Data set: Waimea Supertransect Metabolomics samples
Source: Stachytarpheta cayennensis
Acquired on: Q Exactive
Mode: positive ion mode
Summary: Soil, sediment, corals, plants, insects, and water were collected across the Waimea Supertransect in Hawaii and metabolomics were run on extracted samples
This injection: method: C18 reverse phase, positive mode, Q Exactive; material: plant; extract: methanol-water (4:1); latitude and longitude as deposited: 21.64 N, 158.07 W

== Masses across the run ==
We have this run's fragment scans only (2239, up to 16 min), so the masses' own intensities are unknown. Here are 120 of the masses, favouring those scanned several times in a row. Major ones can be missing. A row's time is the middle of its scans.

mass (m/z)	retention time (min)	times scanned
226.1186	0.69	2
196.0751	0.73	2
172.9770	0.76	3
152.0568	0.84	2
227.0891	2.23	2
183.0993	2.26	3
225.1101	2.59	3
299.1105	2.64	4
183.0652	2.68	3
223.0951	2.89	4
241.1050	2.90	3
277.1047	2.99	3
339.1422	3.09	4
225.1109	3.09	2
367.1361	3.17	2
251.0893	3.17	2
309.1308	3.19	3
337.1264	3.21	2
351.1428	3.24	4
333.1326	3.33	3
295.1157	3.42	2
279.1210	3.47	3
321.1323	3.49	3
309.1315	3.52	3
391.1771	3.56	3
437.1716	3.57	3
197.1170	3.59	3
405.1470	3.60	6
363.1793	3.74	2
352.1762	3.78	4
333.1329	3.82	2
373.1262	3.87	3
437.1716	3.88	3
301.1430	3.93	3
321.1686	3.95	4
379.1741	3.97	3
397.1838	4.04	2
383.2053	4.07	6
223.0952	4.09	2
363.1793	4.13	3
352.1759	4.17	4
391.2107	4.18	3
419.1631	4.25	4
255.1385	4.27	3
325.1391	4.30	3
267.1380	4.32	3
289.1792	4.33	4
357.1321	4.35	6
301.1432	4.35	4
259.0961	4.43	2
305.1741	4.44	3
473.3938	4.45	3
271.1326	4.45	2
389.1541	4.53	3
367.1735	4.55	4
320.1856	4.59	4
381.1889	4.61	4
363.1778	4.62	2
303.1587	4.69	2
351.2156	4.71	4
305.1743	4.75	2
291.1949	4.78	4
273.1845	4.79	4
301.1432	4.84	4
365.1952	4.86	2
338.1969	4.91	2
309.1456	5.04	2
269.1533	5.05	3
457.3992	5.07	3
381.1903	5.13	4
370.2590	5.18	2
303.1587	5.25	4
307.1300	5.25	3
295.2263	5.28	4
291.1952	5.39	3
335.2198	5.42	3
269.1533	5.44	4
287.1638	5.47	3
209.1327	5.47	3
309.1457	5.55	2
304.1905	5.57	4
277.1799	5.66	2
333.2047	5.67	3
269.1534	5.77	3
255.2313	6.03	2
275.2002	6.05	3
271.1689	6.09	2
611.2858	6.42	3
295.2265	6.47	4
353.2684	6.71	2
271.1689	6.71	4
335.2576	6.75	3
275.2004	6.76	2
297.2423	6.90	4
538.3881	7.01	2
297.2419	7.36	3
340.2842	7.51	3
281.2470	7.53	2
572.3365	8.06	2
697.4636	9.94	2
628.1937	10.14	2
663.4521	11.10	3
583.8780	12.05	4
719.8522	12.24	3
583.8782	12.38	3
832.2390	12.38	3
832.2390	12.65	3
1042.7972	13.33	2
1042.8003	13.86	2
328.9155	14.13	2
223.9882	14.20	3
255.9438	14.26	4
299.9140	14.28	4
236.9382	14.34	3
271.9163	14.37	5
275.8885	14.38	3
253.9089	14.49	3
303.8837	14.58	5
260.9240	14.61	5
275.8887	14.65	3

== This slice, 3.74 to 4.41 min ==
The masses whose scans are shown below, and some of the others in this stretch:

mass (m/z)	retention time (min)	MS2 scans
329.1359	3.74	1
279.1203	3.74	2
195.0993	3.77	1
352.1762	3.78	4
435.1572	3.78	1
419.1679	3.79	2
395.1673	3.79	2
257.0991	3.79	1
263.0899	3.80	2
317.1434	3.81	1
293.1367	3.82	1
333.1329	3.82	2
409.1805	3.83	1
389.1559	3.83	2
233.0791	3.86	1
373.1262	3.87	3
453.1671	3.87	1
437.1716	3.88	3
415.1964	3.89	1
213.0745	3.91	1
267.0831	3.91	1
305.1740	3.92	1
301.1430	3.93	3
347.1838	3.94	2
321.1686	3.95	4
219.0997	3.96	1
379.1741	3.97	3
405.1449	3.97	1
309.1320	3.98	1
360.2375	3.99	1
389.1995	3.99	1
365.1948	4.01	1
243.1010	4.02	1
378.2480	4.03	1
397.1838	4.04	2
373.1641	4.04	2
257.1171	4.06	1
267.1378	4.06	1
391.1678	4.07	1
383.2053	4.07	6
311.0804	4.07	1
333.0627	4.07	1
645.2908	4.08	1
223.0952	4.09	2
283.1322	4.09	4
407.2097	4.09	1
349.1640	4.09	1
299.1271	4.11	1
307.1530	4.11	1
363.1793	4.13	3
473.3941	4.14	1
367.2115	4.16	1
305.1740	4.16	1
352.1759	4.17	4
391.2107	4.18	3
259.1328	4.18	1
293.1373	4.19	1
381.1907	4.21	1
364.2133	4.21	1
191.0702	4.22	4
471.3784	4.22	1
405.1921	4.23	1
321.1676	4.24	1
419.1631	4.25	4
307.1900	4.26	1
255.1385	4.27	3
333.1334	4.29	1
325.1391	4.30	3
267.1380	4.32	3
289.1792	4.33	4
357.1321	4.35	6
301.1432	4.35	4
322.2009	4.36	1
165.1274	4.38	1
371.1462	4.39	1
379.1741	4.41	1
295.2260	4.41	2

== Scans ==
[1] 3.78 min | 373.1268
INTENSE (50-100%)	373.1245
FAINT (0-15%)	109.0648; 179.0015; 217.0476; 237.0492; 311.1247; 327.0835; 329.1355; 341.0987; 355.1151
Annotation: C18H22NaO7+; most likely C18H22O7 as [M+Na]+. No structure assigned. A better scan would help confirm this. Confidence 0.78.
Peak assignments: 373.1245 C18H22NaO7+ (precursor) | 355.1151 C18H20NaO6+ | 341.0987 C17H18NaO6+ | 329.1355 C17H22NaO5+ | 327.0835 C16H16NaO6+ | 311.1247 C17H20NaO4+ | 217.0476 C10H10NaO4+ | 109.0648 C7H9O+

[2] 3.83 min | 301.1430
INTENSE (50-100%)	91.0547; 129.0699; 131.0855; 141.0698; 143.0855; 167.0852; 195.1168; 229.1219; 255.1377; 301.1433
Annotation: Ion formula C18H21O4+; adduct and structure open. Confidence 1.00.
Peak assignments: 301.1433 C18H21O4+ (precursor) | 255.1377 C17H19O2+ | 229.1219 C15H17O2+ | 195.1168 C15H15+ | 167.0852 C13H11+ | 143.0855 C11H11+ | 141.0698 C11H9+ | 131.0855 C10H11+ | 129.0699 C10H9+ | 91.0547 C7H7+

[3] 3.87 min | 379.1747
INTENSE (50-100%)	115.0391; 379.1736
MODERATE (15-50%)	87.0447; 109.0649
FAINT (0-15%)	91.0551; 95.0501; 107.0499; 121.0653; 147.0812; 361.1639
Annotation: Best ion formula, uncertain: C20H27O7+. A better scan would help confirm this. Confidence 0.78.
Peak assignments: 379.1736 C20H27O7+ (precursor) | 361.1639 C20H25O6+ | 147.0812 C10H11O+ | 121.0653 C8H9O+ | 115.0391 C5H7O3+ | 109.0649 C7H9O+ | 107.0499 C7H7O+ | 95.0501 C6H7O+ | 91.0551 C7H7+ | 87.0447 C4H7O2+

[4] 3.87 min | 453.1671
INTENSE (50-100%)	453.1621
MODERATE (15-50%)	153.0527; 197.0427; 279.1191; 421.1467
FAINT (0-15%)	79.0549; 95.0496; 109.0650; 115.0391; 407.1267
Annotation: Neutral losses: C2H6O to 407.1267. Small ions: 115.0391 C5H7O3+, 95.0496 C6H7O+, 79.0549 C6H7+.

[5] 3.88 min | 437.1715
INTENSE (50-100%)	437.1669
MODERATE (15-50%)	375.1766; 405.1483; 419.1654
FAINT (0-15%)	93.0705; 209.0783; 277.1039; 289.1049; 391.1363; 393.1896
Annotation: Neutral losses: CH4O to 405.1483. Small ions: 93.0705 C7H9+.

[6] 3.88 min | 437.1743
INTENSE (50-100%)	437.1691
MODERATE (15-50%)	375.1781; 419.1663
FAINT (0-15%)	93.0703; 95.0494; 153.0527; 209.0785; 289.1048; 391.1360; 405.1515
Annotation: Neutral losses: H2O to 419.1663. Small ions: 95.0494 C6H7O+, 93.0703 C7H9+.

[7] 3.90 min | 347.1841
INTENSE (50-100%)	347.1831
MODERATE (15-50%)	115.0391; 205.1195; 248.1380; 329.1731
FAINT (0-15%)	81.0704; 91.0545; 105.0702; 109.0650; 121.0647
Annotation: Candidate ion formulas, none certain: C18H28NaO5+ 0.22. Neutral losses: H2O to 329.1731. Small ions: 115.0391 C5H7O3+, 105.0702 C8H9+, 91.0545 C7H7+, 81.0704 C6H9+. Possible markers: 91.0545 (benzyl or tropylium).

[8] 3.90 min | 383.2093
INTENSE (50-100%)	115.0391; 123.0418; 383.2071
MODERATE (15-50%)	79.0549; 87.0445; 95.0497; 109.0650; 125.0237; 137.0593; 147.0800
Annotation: Small ions: 125.0237 C6H5O3+, 115.0391 C5H7O3+, 95.0497 C6H7O+, 87.0445 C4H7O2+, 79.0549 C6H7+.

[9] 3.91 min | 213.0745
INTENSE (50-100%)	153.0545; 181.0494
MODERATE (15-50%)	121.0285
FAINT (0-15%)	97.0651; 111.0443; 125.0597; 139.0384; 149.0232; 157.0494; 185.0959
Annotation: Level 3: related to the [M+H]+ ion of 2,6-Dimethoxy-4-methylphenol, COc1cc(C)cc(OC)c1O, with +CO2 (+43.9898 Da). Ion C10H13O5+, neutral C10H12O5. The link is tentative.
Peak assignments: 181.0494 C9H9O4+ | 153.0545 C8H9O3+ | 139.0384 C7H7O3+ | 125.0597 C7H9O2+ | 111.0443 C6H7O2+

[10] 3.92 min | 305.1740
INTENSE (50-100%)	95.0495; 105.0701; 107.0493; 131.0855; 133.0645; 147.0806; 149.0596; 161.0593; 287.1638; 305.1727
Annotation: Ion formula C18H25O4+; adduct and structure open. Confidence 1.00.
Peak assignments: 305.1727 C18H25O4+ (precursor) | 287.1638 C18H23O3+ | 161.0593 C10H9O2+ | 149.0596 C9H9O2+ | 147.0806 C10H11O+ | 133.0645 C9H9O+ | 131.0855 C10H11+ | 107.0493 C7H7O+ | 105.0701 C8H9+ | 95.0495 C6H7O+

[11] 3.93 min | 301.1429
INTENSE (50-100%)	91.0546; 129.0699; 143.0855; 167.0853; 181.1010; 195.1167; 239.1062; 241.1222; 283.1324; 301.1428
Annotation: Ion formula C18H21O4+; adduct and structure open. Confidence 0.99.
Peak assignments: 301.1428 C18H21O4+ (precursor) | 283.1324 C18H19O3+ | 241.1222 C16H17O2+ | 239.1062 C16H15O2+ | 195.1167 C15H15+ | 181.1010 C14H13+ | 167.0853 C13H11+ | 143.0855 C11H11+ | 129.0699 C10H9+ | 91.0546 C7H7+

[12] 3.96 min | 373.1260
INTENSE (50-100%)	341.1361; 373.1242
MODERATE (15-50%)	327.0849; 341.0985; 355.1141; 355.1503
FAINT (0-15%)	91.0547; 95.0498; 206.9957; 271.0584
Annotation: Best ion formula, uncertain: C18H22NaO7+. Another ion of the same compound would help confirm this.

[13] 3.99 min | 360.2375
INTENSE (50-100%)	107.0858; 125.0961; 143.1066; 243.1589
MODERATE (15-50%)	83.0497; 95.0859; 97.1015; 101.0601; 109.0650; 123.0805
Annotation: C18H34NO6+; most likely C18H30O6 as [M+NH4]+. No structure assigned. Confidence 0.96.
Peak assignments: 243.1589 C13H23O4+ | 143.1066 C8H15O2+ | 125.0961 C8H13O+ | 123.0805 C8H11O+ | 109.0650 C7H9O+ | 107.0858 C8H11+ | 101.0601 C5H9O2+ | 97.1015 C7H13+ | 95.0859 C7H11+ | 83.0497 C5H7O+

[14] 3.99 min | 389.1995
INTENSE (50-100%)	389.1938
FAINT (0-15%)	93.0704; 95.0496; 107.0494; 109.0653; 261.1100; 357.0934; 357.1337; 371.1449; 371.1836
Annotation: Small ions: 109.0653 C7H9O+, 95.0496 C6H7O+, 93.0704 C7H9+.

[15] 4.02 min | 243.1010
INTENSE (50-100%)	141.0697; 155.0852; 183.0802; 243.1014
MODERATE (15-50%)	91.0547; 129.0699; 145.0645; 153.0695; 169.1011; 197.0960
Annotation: Ion formula C15H15O3+; adduct and structure open. Confidence 1.00. Class: Prenol lipids.
Peak assignments: 243.1014 C15H15O3+ (precursor) | 197.0960 C14H13O+ | 183.0802 C13H11O+ | 169.1011 C13H13+ | 155.0852 C12H11+ | 153.0695 C12H9+ | 145.0645 C10H9O+ | 141.0697 C11H9+ | 129.0699 C10H9+ | 91.0547 C7H7+

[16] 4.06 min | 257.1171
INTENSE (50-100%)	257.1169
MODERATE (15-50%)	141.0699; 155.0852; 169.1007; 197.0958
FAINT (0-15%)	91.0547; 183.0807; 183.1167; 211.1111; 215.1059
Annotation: Ion formula C16H17O3+; adduct and structure open. Confidence 1.00.
Peak assignments: 257.1169 C16H17O3+ (precursor) | 215.1059 C14H15O2+ | 211.1111 C15H15O+ | 197.0958 C14H13O+ | 183.1167 C14H15+ | 183.0807 C13H11O+ | 169.1007 C13H13+ | 155.0852 C12H11+ | 141.0699 C11H9+ | 91.0547 C7H7+

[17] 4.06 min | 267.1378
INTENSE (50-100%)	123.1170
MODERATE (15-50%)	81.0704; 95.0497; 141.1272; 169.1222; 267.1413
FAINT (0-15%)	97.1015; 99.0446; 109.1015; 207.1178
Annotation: Best ion formula, uncertain: C18H19O2+.

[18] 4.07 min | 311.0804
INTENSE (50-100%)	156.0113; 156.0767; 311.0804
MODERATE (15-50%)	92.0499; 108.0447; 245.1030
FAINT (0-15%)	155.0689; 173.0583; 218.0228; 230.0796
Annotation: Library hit: Sulfadimethoxine; C12H14N4O4S; [M+H]+; COc1cc(NS(=O)(=O)c2ccc(N)cc2)nc(OC)n1.
Peak assignments: 311.0804 C12H15N4O4S+ (precursor) | 245.1030 C12H13N4O2+ | 218.0228 C6H8N3O4S+ (piece *S(=O)(=O)Nc1cc(OC)nc(OC)n1) | 156.0767 C6H10N3O2+ (piece *Nc1cc(OC)nc(OC)n1) | 156.0113 C6H6NO2S+ (piece *S(=O)(=O)c1ccc(N)cc1) | 108.0447 C6H6NO+ | 92.0499 C6H6N+ (piece *c1ccc(N)cc1)

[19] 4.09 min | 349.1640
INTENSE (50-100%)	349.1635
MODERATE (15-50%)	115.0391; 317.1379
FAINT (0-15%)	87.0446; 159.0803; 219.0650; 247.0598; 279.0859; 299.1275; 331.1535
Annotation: Ion formula C19H25O6+; adduct and structure open. Confidence 0.99.
Peak assignments: 349.1635 C19H25O6+ (precursor) | 331.1535 C19H23O5+ | 317.1379 C18H21O5+ | 299.1275 C18H19O4+ | 279.0859 C14H15O6+ | 247.0598 C13H11O5+ | 219.0650 C12H11O4+ | 159.0803 C11H11O+ | 115.0391 C5H7O3+ | 87.0446 C4H7O2+

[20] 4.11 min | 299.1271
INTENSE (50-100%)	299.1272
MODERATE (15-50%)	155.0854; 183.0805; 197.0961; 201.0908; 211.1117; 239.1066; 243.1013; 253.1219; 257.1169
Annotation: Ion formula C18H19O4+; adduct and structure open. Confidence 0.99.
Peak assignments: 299.1272 C18H19O4+ (precursor) | 257.1169 C16H17O3+ | 253.1219 C17H17O2+ | 243.1013 C15H15O3+ | 239.1066 C16H15O2+ | 211.1117 C15H15O+ | 201.0908 C13H13O2+ | 197.0961 C14H13O+ | 183.0805 C13H11O+ | 155.0854 C12H11+

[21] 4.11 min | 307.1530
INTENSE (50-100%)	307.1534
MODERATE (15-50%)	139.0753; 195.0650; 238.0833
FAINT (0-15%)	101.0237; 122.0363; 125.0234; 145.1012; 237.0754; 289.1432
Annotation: C17H23O5+; most likely C17H22O5 as [M+H]+. No structure assigned. Confidence 0.82.
Peak assignments: 307.1534 C17H23O5+ (precursor) | 289.1432 C17H21O4+ | 238.0833 C12H14O5+• | 237.0754 C12H13O5+ | 195.0650 C10H11O4+ | 145.1012 C11H13+ | 139.0753 C8H11O2+ | 125.0234 C6H5O3+ | 122.0363 C7H6O2+• | 101.0237 C4H5O3+

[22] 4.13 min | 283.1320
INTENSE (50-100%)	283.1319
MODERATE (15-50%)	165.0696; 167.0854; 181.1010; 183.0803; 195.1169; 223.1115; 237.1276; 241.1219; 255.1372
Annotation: Ion formula C18H19O3+; adduct and structure open. Confidence 0.99.
Peak assignments: 283.1319 C18H19O3+ (precursor) | 255.1372 C17H19O2+ | 241.1219 C16H17O2+ | 237.1276 C17H17O+ | 223.1115 C16H15O+ | 195.1169 C15H15+ | 183.0803 C13H11O+ | 181.1010 C14H13+ | 167.0854 C13H11+ | 165.0696 C13H9+

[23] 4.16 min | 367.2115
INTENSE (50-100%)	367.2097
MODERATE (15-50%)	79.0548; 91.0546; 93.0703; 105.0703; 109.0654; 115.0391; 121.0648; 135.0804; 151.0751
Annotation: Ion formula C20H31O6+; adduct and structure open. Confidence 0.99.
Peak assignments: 367.2097 C20H31O6+ (precursor) | 151.0751 C9H11O2+ | 135.0804 C9H11O+ | 121.0648 C8H9O+ | 115.0391 C5H7O3+ | 109.0654 C7H9O+ | 105.0703 C8H9+ | 93.0703 C7H9+ | 91.0546 C7H7+ | 79.0548 C6H7+

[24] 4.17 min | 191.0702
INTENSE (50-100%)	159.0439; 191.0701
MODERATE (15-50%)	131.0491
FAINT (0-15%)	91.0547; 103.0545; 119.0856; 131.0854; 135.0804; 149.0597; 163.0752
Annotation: Ion formula C11H11O3+; adduct and structure open. Confidence 1.00.
Peak assignments: 191.0701 C11H11O3+ (precursor) | 163.0752 C10H11O2+ | 159.0439 C10H7O2+ | 149.0597 C9H9O2+ | 135.0804 C9H11O+ | 131.0491 C9H7O+ | 119.0856 C9H11+ | 103.0545 C8H7+ | 91.0547 C7H7+

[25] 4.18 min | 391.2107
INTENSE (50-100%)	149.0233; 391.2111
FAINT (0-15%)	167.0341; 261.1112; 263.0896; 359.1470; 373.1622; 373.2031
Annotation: Ion formula C22H31O6+; adduct and structure open. Confidence 1.00.
Peak assignments: 391.2111 C22H31O6+ (precursor) | 373.2031 C22H29O5+ | 261.1112 C15H17O4+ | 167.0341 C8H7O4+ | 149.0233 C8H5O3+

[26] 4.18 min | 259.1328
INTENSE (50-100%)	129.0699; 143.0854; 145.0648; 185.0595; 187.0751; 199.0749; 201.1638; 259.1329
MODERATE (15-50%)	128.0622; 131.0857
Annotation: Ion formula C16H19O3+; adduct and structure open. Confidence 1.00.
Peak assignments: 259.1329 C16H19O3+ (precursor) | 199.0749 C13H11O2+ | 187.0751 C12H11O2+ | 185.0595 C12H9O2+ | 145.0648 C10H9O+ | 143.0854 C11H11+ | 131.0857 C10H11+ | 129.0699 C10H9+ | 128.0622 C10H8+•

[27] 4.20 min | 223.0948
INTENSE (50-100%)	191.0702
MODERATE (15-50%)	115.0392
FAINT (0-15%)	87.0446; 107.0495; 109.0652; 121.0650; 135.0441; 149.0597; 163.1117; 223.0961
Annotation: C12H15O4+; most likely C12H14O4 as [M+H]+. No structure assigned. Confidence 0.98.
Peak assignments: 223.0961 C12H15O4+ (precursor) | 191.0702 C11H11O3+ | 149.0597 C9H9O2+ | 135.0441 C8H7O2+ | 121.0650 C8H9O+ | 115.0392 C5H7O3+ | 109.0652 C7H9O+ | 87.0446 C4H7O2+

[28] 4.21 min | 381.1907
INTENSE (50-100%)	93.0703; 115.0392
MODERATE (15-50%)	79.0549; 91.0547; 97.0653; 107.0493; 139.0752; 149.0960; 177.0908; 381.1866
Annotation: C20H29O7+; most likely C20H28O7 as [M+H]+. No structure assigned. Confidence 0.80.
Peak assignments: 177.0908 C11H13O2+ | 149.0960 C10H13O+ | 139.0752 C8H11O2+ | 115.0392 C5H7O3+ | 107.0493 C7H7O+ | 97.0653 C6H9O+ | 93.0703 C7H9+ | 91.0547 C7H7+ | 79.0549 C6H7+

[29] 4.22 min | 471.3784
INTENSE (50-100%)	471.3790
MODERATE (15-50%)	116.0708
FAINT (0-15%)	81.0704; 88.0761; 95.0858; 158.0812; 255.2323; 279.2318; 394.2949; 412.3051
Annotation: Best ion formula, uncertain: C26H51N2O5+. Confidence 0.65.
Peak assignments: 471.3790 C26H51N2O5+ (precursor) | 412.3051 C23H42NO5+ | 394.2949 C23H40NO4+ | 279.2318 C18H31O2+ | 255.2323 C16H31O2+ | 158.0812 C7H12NO3+ | 116.0708 C5H10NO2+ | 95.0858 C7H11+ | 88.0761 C4H10NO+ | 81.0704 C6H9+

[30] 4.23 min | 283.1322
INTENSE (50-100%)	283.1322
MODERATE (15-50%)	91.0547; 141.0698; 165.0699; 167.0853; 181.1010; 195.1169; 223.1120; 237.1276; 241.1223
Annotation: Ion formula C18H19O3+; adduct and structure open. Confidence 0.99.
Peak assignments: 283.1322 C18H19O3+ (precursor) | 241.1223 C16H17O2+ | 237.1276 C17H17O+ | 223.1120 C16H15O+ | 195.1169 C15H15+ | 181.1010 C14H13+ | 167.0853 C13H11+ | 165.0699 C13H9+ | 141.0698 C11H9+ | 91.0547 C7H7+

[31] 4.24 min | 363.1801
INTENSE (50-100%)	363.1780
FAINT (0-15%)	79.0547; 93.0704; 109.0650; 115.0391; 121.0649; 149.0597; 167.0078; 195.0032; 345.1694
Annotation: Appears at about the same time as scan 28, and the two masses fit one molecule, C20H28O7, as [M+H]+ there and [M+H-H2O]+ here. From this scan alone: Neutral losses: H2O to 345.1694. Small ions: 115.0391 C5H7O3+, 93.0704 C7H9+, 79.0547 C6H7+.

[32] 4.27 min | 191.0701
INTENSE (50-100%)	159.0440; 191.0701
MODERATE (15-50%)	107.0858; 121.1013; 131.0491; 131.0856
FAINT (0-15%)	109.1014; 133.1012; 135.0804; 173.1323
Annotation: Ion formula C11H11O3+; adduct and structure open. Confidence 0.99.
Peak assignments: 191.0701 C11H11O3+ (precursor) | 159.0440 C10H7O2+ | 135.0804 C9H11O+ | 131.0491 C9H7O+ | 107.0858 C8H11+

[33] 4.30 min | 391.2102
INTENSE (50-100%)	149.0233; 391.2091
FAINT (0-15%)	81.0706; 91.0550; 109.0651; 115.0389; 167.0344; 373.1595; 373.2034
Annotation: Best ion formula, uncertain: C20H32NaO6+. Confidence 0.67.
Peak assignments: 391.2091 C20H32NaO6+ (precursor) | 167.0344 C8H7O4+ | 149.0233 C8H5O3+ | 115.0389 C5H7O3+

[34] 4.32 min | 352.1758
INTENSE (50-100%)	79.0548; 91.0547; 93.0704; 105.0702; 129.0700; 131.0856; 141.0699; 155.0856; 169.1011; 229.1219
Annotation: C18H26NO6+; most likely C18H22O6 as [M+NH4]+. No structure assigned. Confidence 0.78.
Peak assignments: 229.1219 C15H17O2+ | 169.1011 C13H13+ | 155.0856 C12H11+ | 141.0699 C11H9+ | 131.0856 C10H11+ | 129.0700 C10H9+ | 105.0702 C8H9+ | 93.0704 C7H9+ | 91.0547 C7H7+ | 79.0548 C6H7+

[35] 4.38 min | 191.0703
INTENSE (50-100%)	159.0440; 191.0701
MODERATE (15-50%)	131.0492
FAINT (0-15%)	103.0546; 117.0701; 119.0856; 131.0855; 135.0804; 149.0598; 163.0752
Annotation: Ion formula C11H11O3+; adduct and structure open. Confidence 0.99.
Peak assignments: 191.0701 C11H11O3+ (precursor) | 163.0752 C10H11O2+ | 159.0440 C10H7O2+ | 149.0598 C9H9O2+ | 135.0804 C9H11O+ | 131.0492 C9H7O+ | 119.0856 C9H11+ | 117.0701 C9H9+ | 103.0546 C8H7+

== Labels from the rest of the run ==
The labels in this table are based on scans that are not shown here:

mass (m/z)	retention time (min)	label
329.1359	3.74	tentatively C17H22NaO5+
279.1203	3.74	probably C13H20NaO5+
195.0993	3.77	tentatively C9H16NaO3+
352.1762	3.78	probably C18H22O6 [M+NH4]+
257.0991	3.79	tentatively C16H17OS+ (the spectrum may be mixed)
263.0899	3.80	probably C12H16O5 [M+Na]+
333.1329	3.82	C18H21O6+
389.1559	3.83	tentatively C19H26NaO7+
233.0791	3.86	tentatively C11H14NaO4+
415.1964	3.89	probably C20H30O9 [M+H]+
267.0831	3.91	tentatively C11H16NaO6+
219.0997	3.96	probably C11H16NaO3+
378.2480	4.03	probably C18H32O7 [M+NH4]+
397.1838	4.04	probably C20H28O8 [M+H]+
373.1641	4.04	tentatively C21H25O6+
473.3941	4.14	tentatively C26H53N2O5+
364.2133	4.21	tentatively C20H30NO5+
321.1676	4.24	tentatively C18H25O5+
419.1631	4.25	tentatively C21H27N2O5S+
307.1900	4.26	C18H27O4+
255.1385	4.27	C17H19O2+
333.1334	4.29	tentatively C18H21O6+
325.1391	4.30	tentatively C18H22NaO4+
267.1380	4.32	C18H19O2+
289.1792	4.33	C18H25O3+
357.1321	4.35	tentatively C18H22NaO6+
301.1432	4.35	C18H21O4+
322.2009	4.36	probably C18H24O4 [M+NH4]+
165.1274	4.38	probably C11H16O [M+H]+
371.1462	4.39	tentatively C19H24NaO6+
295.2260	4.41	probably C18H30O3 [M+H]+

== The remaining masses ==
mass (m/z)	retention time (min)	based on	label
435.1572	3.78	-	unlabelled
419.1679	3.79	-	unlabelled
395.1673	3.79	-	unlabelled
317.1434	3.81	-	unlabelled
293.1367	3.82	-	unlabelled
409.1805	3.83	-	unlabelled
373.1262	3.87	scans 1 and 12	probably C18H22O7 [M+Na]+
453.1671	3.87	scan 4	unlabelled
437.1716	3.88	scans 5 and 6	unlabelled
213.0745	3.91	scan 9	probably C10H12O5 [M+H]+
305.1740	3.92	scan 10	C18H25O4+
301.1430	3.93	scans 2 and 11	C18H21O4+
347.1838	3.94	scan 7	unlabelled
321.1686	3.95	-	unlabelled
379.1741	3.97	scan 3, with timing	probably [M+H-H2O]+ of the molecule that gives 397.1838 (C20H28O8)
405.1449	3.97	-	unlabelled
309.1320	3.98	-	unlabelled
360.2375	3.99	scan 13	probably C18H30O6 [M+NH4]+
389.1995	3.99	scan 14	unlabelled
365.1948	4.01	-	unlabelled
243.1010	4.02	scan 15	C15H15O3+
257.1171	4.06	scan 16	C16H17O3+
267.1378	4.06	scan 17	tentatively C18H19O2+
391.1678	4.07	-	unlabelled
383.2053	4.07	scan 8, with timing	probably [M+Na]+ of the molecule that gives 378.2480 (C18H32O7)
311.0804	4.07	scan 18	putatively Sulfadimethoxine, C12H14N4O4S [M+H]+, often an added standard
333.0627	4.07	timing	probably [M+Na]+ of the molecule that gives 311.0804 (putatively Sulfadimethoxine), often an added standard
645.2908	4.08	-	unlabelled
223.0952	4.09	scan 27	probably C12H14O4 [M+H]+
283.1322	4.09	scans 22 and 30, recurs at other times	C18H19O3+ (perhaps background, or a peak's tail)
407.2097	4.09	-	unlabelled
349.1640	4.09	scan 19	C19H25O6+
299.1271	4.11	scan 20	C18H19O4+
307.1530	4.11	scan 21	probably C17H22O5 [M+H]+
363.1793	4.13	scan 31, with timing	probably [M+H-H2O]+ of the molecule that gives 381.1907 (C20H28O7)
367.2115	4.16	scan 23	C20H31O6+
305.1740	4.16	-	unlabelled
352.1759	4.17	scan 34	probably C18H22O6 [M+NH4]+
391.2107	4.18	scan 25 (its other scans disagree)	C22H31O6+
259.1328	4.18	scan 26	C16H19O3+
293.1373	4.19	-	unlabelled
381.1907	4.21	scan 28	probably C20H28O7 [M+H]+
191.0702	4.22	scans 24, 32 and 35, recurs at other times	C11H11O3+ (perhaps background, or a peak's tail)
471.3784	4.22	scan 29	tentatively C26H51N2O5+
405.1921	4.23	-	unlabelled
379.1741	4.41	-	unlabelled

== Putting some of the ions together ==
- At 4.03 min, 2 masses probably come from one molecule, C18H32O7: 378.2480 [M+NH4]+ and 383.2053 [M+Na]+.
- At 4.04 min, 2 masses probably come from one molecule, C20H28O8: 397.1838 [M+H]+ and 379.1741 [M+H-H2O]+.
- At 4.07 min, 2 masses probably come from one molecule, putatively Sulfadimethoxine (C12H14N4O4S), often an added standard: 311.0804 [M+H]+ and 333.0627 [M+Na]+.
- At 4.21 min, 2 masses probably come from one molecule, C20H28O7: 381.1907 [M+H]+ and 363.1793 [M+H-H2O]+.